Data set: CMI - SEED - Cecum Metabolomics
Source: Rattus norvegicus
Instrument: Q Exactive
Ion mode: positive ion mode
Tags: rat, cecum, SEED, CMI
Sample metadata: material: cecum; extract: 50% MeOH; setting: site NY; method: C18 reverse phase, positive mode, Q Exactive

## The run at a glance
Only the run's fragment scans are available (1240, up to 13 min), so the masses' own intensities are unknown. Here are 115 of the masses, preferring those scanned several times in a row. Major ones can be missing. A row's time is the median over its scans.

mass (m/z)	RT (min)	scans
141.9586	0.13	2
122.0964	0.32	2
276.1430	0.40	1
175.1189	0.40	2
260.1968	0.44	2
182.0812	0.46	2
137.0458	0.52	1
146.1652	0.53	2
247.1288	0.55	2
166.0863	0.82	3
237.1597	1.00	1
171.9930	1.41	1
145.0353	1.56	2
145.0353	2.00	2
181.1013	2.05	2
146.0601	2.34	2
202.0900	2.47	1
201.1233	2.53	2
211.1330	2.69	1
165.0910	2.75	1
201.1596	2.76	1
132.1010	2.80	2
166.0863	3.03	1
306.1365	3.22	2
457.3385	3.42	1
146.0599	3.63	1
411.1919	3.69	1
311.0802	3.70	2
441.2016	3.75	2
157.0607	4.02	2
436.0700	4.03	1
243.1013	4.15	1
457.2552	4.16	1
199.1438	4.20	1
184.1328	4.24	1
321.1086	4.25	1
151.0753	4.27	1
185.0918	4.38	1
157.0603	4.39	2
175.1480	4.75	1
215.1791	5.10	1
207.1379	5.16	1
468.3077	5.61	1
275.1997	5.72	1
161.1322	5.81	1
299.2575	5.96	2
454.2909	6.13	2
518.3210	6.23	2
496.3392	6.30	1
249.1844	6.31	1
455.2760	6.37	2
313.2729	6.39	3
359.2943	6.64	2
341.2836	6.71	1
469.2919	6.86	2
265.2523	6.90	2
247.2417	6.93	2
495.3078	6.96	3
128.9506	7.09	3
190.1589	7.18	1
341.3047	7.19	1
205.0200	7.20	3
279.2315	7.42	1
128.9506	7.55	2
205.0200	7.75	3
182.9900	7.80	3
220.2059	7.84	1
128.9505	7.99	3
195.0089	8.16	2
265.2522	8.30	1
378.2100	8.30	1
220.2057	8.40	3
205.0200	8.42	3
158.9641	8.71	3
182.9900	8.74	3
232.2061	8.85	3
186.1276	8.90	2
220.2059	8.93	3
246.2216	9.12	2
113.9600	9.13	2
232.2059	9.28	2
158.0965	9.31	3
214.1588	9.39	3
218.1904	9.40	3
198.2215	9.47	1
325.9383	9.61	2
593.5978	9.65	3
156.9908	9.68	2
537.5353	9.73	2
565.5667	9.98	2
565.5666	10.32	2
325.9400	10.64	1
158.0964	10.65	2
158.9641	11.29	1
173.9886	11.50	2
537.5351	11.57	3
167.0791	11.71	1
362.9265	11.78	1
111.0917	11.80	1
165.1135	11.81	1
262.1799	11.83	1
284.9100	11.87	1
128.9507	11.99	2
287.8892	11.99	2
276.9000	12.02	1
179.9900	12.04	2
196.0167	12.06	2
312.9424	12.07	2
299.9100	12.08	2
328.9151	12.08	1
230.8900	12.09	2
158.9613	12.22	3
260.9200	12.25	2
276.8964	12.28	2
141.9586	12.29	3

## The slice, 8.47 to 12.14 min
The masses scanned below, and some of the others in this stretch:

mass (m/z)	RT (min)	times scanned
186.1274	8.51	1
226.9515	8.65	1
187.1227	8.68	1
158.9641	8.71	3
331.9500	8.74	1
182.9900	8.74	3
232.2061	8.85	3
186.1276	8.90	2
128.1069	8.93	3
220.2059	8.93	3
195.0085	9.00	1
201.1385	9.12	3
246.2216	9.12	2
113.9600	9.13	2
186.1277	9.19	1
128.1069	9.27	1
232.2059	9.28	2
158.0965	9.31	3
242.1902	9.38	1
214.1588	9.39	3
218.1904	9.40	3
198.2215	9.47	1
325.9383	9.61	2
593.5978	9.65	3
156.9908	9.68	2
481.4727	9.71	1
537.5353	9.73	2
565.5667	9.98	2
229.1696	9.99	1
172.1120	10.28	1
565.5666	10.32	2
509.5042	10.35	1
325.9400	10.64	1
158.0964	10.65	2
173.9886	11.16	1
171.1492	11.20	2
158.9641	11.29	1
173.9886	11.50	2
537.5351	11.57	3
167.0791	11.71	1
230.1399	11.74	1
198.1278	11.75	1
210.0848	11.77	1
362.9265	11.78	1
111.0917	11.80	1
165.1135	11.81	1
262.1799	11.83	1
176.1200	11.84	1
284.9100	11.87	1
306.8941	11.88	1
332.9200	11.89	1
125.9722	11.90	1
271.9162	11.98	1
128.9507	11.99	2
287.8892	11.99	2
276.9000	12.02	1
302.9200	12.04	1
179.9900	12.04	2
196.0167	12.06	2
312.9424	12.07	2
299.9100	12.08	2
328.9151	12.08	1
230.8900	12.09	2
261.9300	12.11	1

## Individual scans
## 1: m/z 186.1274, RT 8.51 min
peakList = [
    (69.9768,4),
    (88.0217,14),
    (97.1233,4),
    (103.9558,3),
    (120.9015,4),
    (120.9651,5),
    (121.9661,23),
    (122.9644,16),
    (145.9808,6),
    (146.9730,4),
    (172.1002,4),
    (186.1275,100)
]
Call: Likely inorganic or metal-containing ion. This scan alone may not settle the call. (p = 0.78)

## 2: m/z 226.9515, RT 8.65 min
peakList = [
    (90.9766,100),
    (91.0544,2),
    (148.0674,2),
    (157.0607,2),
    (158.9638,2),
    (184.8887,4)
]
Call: Likely salt cluster ion. (p = 0.65)

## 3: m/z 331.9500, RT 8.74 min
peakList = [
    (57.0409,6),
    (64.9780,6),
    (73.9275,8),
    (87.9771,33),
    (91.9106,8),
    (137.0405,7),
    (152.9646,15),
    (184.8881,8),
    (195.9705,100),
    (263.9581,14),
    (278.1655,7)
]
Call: Likely inorganic or metal-containing ion. (p = 0.80)

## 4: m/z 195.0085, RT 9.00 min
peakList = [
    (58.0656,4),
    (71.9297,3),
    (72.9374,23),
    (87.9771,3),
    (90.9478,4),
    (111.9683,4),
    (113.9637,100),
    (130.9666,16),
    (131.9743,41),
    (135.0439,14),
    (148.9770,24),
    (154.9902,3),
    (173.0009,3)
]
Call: Likely inorganic or metal-containing ion. (p = 0.80)

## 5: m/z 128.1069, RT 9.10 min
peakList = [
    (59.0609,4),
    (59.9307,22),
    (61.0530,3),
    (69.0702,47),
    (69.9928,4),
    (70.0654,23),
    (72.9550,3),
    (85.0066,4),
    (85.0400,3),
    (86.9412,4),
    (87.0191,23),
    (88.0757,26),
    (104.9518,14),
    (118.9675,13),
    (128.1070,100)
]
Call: The ion is C7H14NO+. (p = 0.99).
Chance of each structure for C7H13NO [M+H]+:
- 1-acetylpiperidine, CC(=O)N1CCCCC1 (13%)
- not listed (87%)
Fragment ions:
- m/z 69.0702 C5H9+
- m/z 70.0654 C4H8N+
- m/z 88.0757 C4H10NO+
- m/z 128.1070 precursor

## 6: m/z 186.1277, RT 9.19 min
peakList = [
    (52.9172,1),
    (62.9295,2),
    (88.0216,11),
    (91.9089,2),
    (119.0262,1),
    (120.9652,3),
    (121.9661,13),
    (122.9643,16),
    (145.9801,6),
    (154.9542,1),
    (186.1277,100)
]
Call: Tentative composition C13H16N+. May be an in-source fragment.

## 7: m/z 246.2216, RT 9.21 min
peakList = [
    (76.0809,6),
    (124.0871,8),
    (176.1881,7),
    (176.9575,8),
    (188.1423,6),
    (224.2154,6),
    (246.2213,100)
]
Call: The ion is C17H28N+. This scan alone may not settle the call.

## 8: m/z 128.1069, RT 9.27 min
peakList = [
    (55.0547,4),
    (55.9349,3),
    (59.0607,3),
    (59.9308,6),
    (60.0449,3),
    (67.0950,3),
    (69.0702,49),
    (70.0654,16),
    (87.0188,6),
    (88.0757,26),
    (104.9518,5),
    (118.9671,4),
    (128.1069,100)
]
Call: The ion is C7H14NO+. (p = 0.99).
Chance of each structure for C7H13NO [M+H]+:
- 1-acetylpiperidine, CC(=O)N1CCCCC1 (13%)
- not listed (87%)
Fragment ions:
- m/z 55.0547 C4H7+
- m/z 60.0449 C2H6NO+
- m/z 69.0702 C5H9+
- m/z 70.0654 C4H8N+
- m/z 88.0757 C4H10NO+
- m/z 128.1069 precursor

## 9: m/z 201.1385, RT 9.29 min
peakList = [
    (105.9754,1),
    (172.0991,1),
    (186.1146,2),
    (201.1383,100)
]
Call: Likely formula C13H16N2 ([M+H]+, ion C13H17N2+). (p = 0.91).
Chance of each structure for C13H16N2 [M+H]+:
- 8-ethyl-2,4-dimethylquinolin-5-amine, CCc1ccc(N)c2c(C)cc(C)nc12 (5%)
- 2-methyl-7-propylquinolin-3-amine, CCCc1ccc2cc(N)c(C)nc2c1 (5%)
- not listed (90%)
Fragment ions:
- m/z 172.0991 C11H12N2+•
- m/z 186.1146 C12H14N2+•
- m/z 201.1383 precursor

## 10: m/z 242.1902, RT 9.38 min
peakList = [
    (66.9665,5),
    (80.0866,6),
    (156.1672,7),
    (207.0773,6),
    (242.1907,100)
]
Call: Tentative composition C17H24N+.

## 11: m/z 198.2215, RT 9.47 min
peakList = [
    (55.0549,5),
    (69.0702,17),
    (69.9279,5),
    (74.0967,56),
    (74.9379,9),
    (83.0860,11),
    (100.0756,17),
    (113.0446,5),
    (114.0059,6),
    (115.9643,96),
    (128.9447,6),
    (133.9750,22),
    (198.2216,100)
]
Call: Likely formula C13H27N ([M+H]+, ion C13H28N+).

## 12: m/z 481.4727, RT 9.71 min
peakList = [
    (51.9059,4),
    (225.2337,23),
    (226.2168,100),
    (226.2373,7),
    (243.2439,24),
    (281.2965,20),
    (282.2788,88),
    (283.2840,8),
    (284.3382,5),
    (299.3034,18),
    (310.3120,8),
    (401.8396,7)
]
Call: Formula candidates: C30H61N2O2+, score 0.59. Top candidate: [M+H]+ of C30H60N2O2. If C30H61N2O2+: fragments: 282.2788 C18H36NO+, 243.2439 C14H31N2O+, 226.2168 C14H28NO+. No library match.

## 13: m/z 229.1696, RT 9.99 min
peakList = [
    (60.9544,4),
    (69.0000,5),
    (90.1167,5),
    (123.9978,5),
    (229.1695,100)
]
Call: Tentative composition C15H21N2+. This scan alone may not settle the call.

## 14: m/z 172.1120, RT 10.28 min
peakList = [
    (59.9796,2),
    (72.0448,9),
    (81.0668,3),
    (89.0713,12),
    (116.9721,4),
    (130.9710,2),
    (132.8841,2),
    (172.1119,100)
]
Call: No formula scored well. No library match.

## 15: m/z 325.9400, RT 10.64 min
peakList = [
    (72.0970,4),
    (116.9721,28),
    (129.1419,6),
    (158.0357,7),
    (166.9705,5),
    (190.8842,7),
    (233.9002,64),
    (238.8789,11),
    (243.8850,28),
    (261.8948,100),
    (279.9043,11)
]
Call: Likely inorganic or metal-containing ion. (p = 0.80)

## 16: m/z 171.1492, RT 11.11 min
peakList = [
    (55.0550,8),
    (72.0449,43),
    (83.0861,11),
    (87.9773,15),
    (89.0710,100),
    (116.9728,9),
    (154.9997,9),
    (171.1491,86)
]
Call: Likely formula C9H18N2O ([M+H]+, ion C9H19N2O+). (p = 0.88).
Chance of each structure for C9H18N2O [M+H]+:
- 3-Cyclohexyl-1,1-dimethylurea, CN(C)C(=O)NC1CCCCC1 (27%)
- not listed (73%)
Fragment ions:
- m/z 55.0550 C4H7+
- m/z 72.0449 C3H6NO+
- m/z 83.0861 C6H11+
- m/z 89.0710 C3H9N2O+
- m/z 171.1491 precursor

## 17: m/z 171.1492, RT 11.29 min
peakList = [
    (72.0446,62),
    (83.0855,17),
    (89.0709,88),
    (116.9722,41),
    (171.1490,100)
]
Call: Likely formula C9H18N2O ([M+H]+, ion C9H19N2O+). (p = 0.96).
Chance of each structure for C9H18N2O [M+H]+:
- 3-Cyclohexyl-1,1-dimethylurea, CN(C)C(=O)NC1CCCCC1 (23%)
- not listed (77%)
Fragment ions:
- m/z 72.0446 C3H6NO+
- m/z 83.0855 C6H11+
- m/z 89.0709 C3H9N2O+
- m/z 171.1490 precursor

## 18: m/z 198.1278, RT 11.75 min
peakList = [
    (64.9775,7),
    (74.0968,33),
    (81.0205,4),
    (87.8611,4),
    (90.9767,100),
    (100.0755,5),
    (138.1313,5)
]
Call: The ion is C14H16N+. This scan alone may not settle the call. Much of the strong signal is not assigned to this ion.

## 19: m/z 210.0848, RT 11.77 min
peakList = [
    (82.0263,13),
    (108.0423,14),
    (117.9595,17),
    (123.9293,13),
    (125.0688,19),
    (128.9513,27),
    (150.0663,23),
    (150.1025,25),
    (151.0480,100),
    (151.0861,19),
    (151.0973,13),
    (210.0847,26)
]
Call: Tentative composition C7H13N3NaO3+. (p = 0.63).
Fragment ions:
- m/z 82.0263 C2H5NNaO+
- m/z 108.0423 C4H7NNaO+
- m/z 125.0688 C4H10N2NaO+
- m/z 150.0663 C7H8N3O+
- m/z 151.0480 C5H8N2NaO2+
- m/z 210.0847 precursor

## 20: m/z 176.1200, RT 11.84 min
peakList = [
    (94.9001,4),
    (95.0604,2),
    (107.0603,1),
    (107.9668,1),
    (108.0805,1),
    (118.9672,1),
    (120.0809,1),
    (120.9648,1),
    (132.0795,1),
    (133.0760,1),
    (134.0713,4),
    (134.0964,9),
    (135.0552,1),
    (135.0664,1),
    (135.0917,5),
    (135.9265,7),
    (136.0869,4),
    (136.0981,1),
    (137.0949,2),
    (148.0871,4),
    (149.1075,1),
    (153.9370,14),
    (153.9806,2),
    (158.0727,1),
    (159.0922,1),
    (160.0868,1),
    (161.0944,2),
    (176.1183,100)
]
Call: The ion is C10H14N3+. (p = 0.92).
Fragment ions:
- m/z 95.0604 C5H7N2+
- m/z 107.0603 C6H7N2+
- m/z 108.0805 C7H10N+
- m/z 120.0809 C8H10N+
- m/z 133.0760 C8H9N2+
- m/z 134.0713 C7H8N3+
- m/z 134.0964 C9H12N+
- m/z 135.0917 C8H11N2+
- m/z 136.0869 C7H10N3+
- m/z 137.0949 C7H11N3+•
- m/z 148.0871 C8H10N3+
- m/z 149.1075 C9H13N2+
- m/z 159.0922 C10H11N2+
- m/z 160.0868 C9H10N3+
- m/z 161.0944 C9H11N3+•
- m/z 176.1183 precursor

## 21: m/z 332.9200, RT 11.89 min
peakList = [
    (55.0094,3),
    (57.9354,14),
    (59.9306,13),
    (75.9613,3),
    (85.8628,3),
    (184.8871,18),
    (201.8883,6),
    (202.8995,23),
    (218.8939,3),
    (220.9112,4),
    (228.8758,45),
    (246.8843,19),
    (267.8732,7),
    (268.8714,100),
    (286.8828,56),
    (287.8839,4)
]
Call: Likely inorganic or metal-containing ion. (p = 0.80)

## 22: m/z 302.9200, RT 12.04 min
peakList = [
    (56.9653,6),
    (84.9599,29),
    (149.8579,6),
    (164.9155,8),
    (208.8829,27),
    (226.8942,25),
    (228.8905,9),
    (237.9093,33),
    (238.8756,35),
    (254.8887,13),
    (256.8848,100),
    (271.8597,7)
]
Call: Likely inorganic or metal-containing ion. (p = 0.80)

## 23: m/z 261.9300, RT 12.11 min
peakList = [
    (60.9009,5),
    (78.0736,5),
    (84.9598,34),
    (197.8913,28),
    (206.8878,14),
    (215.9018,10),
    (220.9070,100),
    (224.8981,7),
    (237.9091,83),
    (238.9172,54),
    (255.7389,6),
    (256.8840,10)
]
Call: Likely inorganic or metal-containing ion. (p = 0.80)

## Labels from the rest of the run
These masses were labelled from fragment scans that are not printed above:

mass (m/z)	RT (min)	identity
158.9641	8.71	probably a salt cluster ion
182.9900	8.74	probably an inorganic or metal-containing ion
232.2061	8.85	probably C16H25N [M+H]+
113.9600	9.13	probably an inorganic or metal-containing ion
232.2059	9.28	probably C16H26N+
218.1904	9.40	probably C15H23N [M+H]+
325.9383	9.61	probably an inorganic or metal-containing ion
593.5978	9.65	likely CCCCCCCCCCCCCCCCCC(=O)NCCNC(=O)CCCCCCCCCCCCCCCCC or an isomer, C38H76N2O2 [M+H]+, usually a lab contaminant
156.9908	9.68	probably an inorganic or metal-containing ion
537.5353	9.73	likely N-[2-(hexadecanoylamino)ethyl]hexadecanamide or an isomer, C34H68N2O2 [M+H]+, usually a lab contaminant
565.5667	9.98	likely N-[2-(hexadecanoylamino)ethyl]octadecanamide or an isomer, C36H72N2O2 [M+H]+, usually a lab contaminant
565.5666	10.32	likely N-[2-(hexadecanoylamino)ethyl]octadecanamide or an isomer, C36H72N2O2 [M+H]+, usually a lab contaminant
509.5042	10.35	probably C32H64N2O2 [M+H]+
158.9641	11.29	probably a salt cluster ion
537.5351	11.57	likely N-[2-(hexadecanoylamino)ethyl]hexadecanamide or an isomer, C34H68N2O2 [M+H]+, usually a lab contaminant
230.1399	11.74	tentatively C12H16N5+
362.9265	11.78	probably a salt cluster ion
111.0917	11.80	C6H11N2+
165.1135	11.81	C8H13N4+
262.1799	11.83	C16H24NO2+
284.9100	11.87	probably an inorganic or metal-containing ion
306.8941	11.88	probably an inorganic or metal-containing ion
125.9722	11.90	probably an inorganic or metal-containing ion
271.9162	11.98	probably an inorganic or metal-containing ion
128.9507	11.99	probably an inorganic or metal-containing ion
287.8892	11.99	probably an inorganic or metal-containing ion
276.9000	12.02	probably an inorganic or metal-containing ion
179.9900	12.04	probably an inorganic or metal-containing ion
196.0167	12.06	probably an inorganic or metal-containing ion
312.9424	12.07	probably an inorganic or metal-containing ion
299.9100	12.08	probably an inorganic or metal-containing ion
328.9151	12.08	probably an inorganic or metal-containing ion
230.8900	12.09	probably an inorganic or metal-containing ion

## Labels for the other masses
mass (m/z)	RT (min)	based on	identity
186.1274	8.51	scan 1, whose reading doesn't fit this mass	no label
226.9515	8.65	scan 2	probably a salt cluster ion
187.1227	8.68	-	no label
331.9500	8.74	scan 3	probably an inorganic or metal-containing ion
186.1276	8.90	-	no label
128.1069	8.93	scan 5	C7H14NO+
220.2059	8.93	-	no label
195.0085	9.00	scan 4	probably an inorganic or metal-containing ion
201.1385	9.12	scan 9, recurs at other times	probably C13H16N2 [M+H]+ (perhaps background, or a peak's tail)
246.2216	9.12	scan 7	probably C17H28N+
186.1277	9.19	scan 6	tentatively C13H16N+
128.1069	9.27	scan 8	C7H14NO+
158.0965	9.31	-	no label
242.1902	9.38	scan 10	tentatively C17H24N+
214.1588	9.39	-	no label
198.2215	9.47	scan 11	probably C13H27N [M+H]+
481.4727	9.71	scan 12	no label
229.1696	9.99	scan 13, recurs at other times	tentatively C15H21N2+ (perhaps background, or a peak's tail)
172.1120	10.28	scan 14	no label
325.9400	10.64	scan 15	probably an inorganic or metal-containing ion
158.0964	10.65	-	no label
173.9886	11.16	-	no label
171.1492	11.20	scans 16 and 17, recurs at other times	probably C9H18N2O [M+H]+ (perhaps background, or a peak's tail)
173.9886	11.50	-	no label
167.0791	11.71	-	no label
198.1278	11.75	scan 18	probably C14H16N+ (the spectrum may be mixed)
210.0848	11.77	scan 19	tentatively C7H13N3NaO3+
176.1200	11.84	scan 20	C10H14N3+
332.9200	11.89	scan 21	probably an inorganic or metal-containing ion
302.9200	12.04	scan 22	probably an inorganic or metal-containing ion
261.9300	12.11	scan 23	probably an inorganic or metal-containing ion